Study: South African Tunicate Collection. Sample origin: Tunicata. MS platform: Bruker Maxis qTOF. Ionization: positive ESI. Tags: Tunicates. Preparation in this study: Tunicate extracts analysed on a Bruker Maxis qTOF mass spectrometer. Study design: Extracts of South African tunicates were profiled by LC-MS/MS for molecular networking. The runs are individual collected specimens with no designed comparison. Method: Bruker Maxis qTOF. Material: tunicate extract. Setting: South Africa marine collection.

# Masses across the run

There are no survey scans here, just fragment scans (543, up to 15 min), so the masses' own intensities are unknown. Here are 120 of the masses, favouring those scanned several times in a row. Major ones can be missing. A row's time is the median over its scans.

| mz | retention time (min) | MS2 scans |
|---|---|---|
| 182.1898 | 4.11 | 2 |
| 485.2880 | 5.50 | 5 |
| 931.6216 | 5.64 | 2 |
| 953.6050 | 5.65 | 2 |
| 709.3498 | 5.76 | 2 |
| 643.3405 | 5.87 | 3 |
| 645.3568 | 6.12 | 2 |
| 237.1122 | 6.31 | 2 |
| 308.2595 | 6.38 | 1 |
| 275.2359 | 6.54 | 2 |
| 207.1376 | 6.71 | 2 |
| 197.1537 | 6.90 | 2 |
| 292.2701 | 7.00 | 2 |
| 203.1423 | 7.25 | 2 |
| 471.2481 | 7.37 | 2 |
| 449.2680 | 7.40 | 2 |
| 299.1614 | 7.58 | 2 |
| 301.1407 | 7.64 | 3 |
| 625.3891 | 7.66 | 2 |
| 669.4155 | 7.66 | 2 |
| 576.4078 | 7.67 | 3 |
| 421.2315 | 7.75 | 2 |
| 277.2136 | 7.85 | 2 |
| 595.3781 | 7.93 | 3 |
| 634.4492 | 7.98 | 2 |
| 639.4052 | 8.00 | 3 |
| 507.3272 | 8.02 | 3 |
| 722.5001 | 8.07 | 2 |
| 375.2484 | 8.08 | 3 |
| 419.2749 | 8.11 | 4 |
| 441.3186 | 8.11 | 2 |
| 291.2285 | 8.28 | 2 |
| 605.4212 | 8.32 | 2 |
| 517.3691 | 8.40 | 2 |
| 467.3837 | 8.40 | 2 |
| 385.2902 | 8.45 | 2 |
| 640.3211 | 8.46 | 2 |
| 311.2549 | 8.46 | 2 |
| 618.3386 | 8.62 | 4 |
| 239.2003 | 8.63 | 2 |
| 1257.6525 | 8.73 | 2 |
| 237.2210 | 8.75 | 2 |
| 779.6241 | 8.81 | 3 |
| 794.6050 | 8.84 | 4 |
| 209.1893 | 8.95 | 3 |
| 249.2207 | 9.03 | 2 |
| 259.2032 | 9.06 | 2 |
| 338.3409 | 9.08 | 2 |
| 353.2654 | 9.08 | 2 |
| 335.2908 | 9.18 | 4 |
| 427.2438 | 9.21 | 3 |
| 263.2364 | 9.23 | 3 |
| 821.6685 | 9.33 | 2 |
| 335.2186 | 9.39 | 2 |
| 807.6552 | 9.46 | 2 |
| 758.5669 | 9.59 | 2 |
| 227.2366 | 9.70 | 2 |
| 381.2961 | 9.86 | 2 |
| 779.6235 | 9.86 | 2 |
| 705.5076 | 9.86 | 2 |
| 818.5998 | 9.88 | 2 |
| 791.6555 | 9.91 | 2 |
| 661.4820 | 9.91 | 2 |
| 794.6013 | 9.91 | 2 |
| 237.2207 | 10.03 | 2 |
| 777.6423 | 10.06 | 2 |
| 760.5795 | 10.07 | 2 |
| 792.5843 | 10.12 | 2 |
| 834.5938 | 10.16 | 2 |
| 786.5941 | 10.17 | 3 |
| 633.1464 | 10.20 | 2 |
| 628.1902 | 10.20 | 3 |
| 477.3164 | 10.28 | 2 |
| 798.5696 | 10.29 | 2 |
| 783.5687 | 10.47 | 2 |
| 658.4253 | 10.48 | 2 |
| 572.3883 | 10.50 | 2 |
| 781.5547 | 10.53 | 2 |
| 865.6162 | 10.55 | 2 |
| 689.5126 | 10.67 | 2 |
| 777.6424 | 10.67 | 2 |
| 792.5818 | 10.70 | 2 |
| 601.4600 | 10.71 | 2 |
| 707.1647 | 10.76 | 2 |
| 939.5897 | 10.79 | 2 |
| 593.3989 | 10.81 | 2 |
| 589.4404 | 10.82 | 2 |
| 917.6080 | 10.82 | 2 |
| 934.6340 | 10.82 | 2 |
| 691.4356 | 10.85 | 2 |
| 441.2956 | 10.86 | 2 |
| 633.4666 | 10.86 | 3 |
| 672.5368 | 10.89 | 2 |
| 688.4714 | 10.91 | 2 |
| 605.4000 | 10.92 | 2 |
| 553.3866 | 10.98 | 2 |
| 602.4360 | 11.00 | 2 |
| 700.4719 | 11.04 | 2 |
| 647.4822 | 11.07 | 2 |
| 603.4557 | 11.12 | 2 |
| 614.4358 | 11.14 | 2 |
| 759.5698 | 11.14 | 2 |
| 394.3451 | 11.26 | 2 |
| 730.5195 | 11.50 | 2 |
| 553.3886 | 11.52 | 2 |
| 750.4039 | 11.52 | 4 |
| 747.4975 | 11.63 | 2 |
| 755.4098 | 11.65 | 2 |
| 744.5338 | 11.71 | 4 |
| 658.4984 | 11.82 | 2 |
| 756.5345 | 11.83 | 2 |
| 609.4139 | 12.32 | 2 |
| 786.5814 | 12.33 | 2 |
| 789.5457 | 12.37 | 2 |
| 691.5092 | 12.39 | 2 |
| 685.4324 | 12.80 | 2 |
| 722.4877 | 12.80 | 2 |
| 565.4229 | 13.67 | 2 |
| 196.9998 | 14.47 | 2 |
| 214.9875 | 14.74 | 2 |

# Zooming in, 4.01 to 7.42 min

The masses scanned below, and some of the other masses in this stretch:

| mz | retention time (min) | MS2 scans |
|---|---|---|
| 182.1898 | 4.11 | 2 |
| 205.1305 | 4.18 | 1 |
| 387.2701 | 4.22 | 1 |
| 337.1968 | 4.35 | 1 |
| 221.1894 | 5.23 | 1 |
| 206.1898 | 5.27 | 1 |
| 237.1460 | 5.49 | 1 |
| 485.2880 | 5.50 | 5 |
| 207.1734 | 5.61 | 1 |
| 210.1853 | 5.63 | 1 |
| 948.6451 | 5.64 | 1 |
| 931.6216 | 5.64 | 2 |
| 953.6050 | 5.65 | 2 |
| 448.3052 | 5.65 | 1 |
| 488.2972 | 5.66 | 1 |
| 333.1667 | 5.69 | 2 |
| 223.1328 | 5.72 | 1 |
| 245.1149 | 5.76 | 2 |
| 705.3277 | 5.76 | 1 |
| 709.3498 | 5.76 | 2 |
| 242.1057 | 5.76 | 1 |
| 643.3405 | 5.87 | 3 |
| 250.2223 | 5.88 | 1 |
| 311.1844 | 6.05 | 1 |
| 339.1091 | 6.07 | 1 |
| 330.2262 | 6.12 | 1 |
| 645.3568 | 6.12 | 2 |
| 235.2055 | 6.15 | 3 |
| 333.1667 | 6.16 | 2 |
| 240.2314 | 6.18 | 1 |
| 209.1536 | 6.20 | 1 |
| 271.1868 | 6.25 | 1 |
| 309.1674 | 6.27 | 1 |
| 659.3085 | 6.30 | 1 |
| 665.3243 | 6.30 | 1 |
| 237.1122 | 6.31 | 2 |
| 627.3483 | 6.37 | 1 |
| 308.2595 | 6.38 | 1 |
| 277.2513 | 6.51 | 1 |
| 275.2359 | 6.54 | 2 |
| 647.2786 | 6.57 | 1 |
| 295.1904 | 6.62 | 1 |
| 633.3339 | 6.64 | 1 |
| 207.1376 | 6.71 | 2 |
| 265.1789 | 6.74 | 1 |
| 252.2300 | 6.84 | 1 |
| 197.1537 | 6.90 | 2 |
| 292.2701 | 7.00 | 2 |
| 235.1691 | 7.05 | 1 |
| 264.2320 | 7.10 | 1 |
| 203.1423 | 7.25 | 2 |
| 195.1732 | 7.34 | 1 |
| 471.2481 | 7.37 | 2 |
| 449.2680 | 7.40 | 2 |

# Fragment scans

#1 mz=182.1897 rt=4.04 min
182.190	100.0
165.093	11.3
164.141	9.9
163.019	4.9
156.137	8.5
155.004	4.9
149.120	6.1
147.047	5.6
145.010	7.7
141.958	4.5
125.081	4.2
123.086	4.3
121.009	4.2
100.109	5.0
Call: Ion formula probably C12H24N+.

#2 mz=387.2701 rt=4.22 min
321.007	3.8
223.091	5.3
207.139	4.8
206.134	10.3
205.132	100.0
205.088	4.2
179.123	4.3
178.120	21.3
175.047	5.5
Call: Ion formula C20H36N4NaO2+; adduct and structure open. Estimated probability 0.98.
Peak assignments:
  175.047 C7H8N2NaO2+
  178.120 C9H17NNaO+

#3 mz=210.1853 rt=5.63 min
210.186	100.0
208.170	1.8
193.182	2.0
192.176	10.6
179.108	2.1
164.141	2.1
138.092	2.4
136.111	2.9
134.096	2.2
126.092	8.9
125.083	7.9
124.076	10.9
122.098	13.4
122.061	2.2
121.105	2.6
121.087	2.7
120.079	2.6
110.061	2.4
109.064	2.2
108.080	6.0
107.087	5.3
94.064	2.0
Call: Ion formula C13H24NO+; adduct and structure open. Estimated probability 0.98.
Peak assignments:
  94.064 C6H8N+
  108.080 C7H10N+
  109.064 C7H9O+
  110.061 C6H8NO+
  122.098 C8H12N+ (loss of C5H12O)
  124.076 C7H10NO+ (loss of C6H14)
  126.092 C7H12NO+ (loss of C6H12)
  136.111 C9H14N+ (loss of C4H10O)
  138.092 C8H12NO+ (loss of C5H12)
  192.176 C13H22N+ (loss of H2O)
  210.186 C13H24NO+ (precursor)

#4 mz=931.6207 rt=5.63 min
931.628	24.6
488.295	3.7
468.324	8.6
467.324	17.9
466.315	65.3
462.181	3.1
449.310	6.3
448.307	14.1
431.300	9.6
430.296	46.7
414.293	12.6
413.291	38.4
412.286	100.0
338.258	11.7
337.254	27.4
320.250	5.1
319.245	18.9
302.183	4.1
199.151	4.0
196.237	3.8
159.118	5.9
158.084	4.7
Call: Ion formula C52H87N2O12+; adduct and structure open. Estimated probability 1.00.
Peak assignments:
  159.118 C12H15+
  319.245 C24H31+
  337.254 C24H33O+
  412.286 C26H38NO3+
  430.296 C26H40NO4+
  448.307 C26H42NO5+
  466.315 C26H44NO6+
  931.628 C52H87N2O12+ (precursor)

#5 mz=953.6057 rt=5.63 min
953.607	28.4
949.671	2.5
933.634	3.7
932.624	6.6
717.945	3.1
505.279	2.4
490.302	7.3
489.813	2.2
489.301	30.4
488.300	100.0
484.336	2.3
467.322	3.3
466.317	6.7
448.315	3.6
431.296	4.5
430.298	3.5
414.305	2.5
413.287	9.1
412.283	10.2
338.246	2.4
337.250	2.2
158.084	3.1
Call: Ion formula C52H86N2NaO12+; adduct and structure open. Estimated probability 1.00. Class: Steroids and steroid derivatives.

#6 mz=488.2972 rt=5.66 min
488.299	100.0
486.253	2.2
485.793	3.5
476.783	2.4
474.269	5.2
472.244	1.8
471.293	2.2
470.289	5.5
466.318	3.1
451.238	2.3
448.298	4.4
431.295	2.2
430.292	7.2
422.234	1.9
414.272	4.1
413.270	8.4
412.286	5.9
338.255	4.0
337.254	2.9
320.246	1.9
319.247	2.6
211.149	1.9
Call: [M+Na]+ of C26H43NO6; a weak lead is glycocholic acid, CC(CCC(=O)NCC(=O)O)C1CCC2C3C(O)CC4CC(O)CCC4(C)C3CC(O)C12C or something close to it. Estimated probability 0.58.
Peak assignments:
  211.149 C16H19+
  319.247 C17H35O5+
  320.246 C16H34NO5+
  337.254 C24H33O+
  338.255 C16H36NO6+
  430.292 C24H41NNaO4+ (loss of C2H2O2)
  470.289 C26H41NNaO5+ (loss of H2O)
  488.299 C26H43NNaO6+ (precursor)

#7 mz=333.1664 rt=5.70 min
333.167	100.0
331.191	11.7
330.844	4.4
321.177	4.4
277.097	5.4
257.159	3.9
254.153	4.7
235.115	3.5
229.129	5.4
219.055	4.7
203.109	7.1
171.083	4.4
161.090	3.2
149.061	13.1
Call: Ion formula probably C17H26NaO5+. A better scan would help confirm this.

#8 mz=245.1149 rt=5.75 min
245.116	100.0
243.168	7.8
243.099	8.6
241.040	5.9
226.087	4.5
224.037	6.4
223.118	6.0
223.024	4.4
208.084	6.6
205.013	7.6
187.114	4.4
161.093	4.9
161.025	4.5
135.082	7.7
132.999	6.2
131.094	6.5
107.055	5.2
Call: Ion formula C13H18NaO3+; adduct and structure open. Another ion of the same compound would help confirm this.

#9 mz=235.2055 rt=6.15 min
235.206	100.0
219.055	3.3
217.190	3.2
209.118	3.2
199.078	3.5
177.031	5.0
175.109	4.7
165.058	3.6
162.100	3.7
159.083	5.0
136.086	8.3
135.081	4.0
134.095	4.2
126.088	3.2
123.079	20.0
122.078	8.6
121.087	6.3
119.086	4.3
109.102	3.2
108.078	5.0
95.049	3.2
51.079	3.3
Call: Ion formula probably C16H27O+. A better scan would help confirm this.

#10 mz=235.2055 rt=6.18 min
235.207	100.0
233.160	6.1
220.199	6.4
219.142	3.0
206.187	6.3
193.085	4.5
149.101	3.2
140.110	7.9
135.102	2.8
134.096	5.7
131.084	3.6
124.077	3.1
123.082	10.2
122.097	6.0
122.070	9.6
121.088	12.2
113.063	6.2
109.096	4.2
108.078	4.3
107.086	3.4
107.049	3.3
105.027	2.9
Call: Ion formula probably C16H27O+. A better scan would help confirm this.

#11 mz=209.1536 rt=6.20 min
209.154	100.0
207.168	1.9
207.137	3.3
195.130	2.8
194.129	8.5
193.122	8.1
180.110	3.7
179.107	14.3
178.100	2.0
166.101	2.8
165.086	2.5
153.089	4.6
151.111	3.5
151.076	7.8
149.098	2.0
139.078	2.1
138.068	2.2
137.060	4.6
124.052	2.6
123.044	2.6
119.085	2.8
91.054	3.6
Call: Likely formula C13H20O2 ([M+H]+, ion C13H21O2+). Estimated probability 0.93.
Peak assignments:
  91.054 C7H7+
  119.085 C9H11+ (loss of C4H10O2)
  123.044 C7H7O2+ (loss of C6H14)
  137.060 C8H9O2+ (loss of C5H12)
  151.076 C9H11O2+ (loss of C4H10)
  179.107 C11H15O2+ (loss of C2H6)
  193.122 C12H17O2+ (loss of CH4)
  209.154 C13H21O2+ (precursor)

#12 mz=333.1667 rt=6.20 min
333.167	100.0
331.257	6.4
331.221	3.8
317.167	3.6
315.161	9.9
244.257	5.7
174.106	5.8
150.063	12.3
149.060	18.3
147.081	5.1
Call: Ion formula probably C17H26NaO5+. A better scan would help confirm this.

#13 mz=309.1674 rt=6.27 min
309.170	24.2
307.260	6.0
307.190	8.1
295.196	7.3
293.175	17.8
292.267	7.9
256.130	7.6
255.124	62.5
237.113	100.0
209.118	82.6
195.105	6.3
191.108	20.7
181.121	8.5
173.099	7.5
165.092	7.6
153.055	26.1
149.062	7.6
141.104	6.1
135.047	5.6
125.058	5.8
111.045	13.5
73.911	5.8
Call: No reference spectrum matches. Candidate ion formulas, none certain: C17H25O5+, score 0.16.

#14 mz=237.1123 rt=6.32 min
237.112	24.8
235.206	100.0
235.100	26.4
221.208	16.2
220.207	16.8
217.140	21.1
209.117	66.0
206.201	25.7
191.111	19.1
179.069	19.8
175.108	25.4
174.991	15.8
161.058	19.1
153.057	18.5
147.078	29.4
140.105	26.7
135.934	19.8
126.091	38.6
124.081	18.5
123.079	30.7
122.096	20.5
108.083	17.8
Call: Ion formula probably C13H17O4+. Much of the strong signal is not assigned to this ion.

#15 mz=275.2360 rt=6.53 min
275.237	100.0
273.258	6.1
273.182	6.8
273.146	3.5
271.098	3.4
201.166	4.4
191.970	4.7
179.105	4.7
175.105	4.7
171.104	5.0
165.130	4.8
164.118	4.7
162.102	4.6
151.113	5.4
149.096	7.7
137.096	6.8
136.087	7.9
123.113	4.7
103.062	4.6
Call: Ion formula probably C19H31O+. A better scan would help confirm this.

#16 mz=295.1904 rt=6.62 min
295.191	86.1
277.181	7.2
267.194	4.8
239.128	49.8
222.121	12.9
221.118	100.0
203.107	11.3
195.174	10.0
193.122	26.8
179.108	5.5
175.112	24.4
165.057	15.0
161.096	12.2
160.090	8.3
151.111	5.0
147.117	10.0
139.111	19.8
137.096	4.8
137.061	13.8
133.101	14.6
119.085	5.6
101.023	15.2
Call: Likely formula C17H26O4 ([M+H]+, ion C17H27O4+). Estimated probability 0.90.
Peak assignments:
  101.023 C4H5O3+
  119.085 C9H11+
  133.101 C10H13+
  137.061 C8H9O2+
  137.096 C9H13O+
  139.111 C9H15O+
  147.117 C11H15+
  151.111 C10H15O+
  161.096 C11H13O+
  175.112 C12H15O+
  179.108 C11H15O2+
  193.122 C12H17O2+
  195.174 C13H23O+
  221.118 C13H17O3+ (loss of C4H10O)
  239.128 C13H19O4+ (loss of C4H8)
  267.194 C16H27O3+ (loss of CO)
  277.181 C17H25O3+ (loss of H2O)
  295.191 C17H27O4+ (precursor)

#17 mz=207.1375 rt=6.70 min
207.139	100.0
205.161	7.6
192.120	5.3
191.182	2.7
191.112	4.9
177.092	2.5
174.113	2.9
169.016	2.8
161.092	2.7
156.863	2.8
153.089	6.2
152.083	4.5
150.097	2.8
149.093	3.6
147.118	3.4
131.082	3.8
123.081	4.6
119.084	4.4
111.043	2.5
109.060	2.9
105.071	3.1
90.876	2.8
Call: Ion formula probably C13H19O2+.

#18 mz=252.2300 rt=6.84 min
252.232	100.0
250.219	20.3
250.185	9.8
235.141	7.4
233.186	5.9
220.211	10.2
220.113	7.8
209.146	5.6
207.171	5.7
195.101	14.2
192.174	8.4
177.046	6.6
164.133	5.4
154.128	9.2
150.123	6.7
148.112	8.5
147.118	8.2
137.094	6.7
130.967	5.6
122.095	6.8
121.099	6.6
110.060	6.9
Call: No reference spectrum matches. Formula: undetermined.

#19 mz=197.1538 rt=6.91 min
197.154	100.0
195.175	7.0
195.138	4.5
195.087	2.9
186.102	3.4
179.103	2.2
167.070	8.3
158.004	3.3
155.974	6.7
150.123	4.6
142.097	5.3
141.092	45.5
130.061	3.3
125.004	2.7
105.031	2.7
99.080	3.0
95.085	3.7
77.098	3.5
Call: Likely formula C12H20O2 ([M+H]+, ion C12H21O2+). Estimated probability 0.74.
Peak assignments:
  95.085 C7H11+
  99.080 C6H11O+ (loss of C6H10O)
  141.092 C8H13O2+ (loss of C4H8)
  197.154 C12H21O2+ (precursor)

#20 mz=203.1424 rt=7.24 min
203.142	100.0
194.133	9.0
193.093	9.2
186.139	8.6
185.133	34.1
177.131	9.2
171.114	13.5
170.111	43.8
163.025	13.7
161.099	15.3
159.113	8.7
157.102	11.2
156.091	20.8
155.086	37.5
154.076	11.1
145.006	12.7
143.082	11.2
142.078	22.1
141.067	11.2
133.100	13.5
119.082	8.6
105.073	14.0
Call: Ion formula C14H19O+; adduct and structure open. A better scan would help confirm this.

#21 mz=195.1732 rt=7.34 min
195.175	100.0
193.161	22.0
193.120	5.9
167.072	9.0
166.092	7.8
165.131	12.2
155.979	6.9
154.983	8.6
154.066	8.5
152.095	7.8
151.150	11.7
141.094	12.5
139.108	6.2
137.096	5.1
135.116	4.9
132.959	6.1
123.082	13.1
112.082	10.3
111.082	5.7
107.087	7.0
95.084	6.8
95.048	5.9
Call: Ion formula probably C13H23O+. A better scan would help confirm this.

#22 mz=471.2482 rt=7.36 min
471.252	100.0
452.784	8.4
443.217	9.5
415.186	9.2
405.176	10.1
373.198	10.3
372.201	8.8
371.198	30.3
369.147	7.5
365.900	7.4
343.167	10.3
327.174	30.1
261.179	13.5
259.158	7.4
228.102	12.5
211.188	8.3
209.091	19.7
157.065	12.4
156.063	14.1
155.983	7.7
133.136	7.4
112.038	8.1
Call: Ion formula probably C22H41NaO7P+. Another ion of the same compound would help confirm this.

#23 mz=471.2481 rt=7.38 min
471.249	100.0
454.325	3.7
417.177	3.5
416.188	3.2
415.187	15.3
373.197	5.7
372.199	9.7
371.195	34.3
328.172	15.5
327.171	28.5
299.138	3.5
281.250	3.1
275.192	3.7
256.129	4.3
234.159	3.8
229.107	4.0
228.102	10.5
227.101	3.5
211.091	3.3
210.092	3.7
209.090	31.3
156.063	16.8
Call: Ion formula C22H41NaO7P+; adduct and structure open. Another ion of the same compound would help confirm this.

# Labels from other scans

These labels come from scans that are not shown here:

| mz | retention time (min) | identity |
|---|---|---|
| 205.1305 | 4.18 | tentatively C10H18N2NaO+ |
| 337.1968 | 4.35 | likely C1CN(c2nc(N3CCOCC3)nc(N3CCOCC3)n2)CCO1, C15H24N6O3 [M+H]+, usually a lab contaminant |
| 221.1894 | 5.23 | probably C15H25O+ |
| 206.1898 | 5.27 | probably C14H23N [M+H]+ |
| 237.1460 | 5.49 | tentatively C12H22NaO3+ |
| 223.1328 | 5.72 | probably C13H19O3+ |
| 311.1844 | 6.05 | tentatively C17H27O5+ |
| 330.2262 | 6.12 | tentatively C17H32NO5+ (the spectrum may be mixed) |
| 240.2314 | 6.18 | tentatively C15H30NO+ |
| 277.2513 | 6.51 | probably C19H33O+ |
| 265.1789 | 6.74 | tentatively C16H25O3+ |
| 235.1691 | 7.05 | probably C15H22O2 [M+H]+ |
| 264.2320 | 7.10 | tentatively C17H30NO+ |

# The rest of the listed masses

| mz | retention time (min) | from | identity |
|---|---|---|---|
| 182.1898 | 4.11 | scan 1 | tentatively C12H24N+ |
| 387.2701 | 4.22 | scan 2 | C20H36N4NaO2+ |
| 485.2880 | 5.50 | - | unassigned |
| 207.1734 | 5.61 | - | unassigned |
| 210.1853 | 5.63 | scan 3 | C13H24NO+ |
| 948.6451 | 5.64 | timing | probably [2M+NH4]+ of the molecule that gives 488.2972 (tentatively glycocholic acid or an isomer) |
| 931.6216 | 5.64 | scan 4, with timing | probably [2M+H]+ of the molecule that gives 488.2972 (tentatively glycocholic acid or an isomer) |
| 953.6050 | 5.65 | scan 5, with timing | probably [2M+Na]+ of the molecule that gives 488.2972 (tentatively glycocholic acid or an isomer) |
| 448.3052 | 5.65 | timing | probably [M+H-H2O]+ of the molecule that gives 488.2972 (tentatively glycocholic acid or an isomer) |
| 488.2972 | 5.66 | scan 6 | tentatively glycocholic acid or an isomer, C26H43NO6 [M+Na]+ |
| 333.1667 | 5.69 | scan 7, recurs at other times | tentatively C17H26NaO5+ (perhaps background, or a peak's tail) |
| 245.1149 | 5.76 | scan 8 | probably C13H18NaO3+ |
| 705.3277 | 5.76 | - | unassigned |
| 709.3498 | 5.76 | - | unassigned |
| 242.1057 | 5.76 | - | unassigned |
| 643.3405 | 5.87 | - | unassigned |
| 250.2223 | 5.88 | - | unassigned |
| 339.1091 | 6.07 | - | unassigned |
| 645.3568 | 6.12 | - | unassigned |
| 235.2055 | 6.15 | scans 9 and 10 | tentatively C16H27O+ |
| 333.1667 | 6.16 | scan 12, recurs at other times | tentatively C17H26NaO5+ (perhaps background, or a peak's tail) |
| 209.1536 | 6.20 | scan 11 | probably C13H20O2 [M+H]+ |
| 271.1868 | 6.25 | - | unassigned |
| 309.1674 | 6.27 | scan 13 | unassigned |
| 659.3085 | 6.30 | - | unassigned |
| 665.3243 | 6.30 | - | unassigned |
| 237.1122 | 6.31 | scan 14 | tentatively C13H17O4+ (the spectrum may be mixed) |
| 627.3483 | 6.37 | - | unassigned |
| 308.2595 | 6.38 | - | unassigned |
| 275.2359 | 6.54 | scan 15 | tentatively C19H31O+ |
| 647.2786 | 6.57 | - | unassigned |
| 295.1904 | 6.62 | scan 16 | probably C17H26O4 [M+H]+ |
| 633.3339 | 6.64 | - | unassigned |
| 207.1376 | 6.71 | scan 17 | tentatively C13H19O2+ |
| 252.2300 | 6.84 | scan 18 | unassigned |
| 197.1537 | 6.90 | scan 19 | probably C12H20O2 [M+H]+ |
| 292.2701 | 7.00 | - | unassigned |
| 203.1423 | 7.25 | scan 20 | probably C14H19O+ |
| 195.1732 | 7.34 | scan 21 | tentatively C13H23O+ |
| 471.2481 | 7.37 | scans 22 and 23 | tentatively C22H41NaO7P+ |
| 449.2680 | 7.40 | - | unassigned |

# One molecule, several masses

- At 5.66 min, 5 masses probably come from one molecule, tentatively glycocholic acid or an isomer (C26H43NO6): 488.2972 [M+Na]+, 448.3052 [M+H-H2O]+, 931.6216 [2M+H]+, 953.6050 [2M+Na]+ and 948.6451 [2M+NH4]+.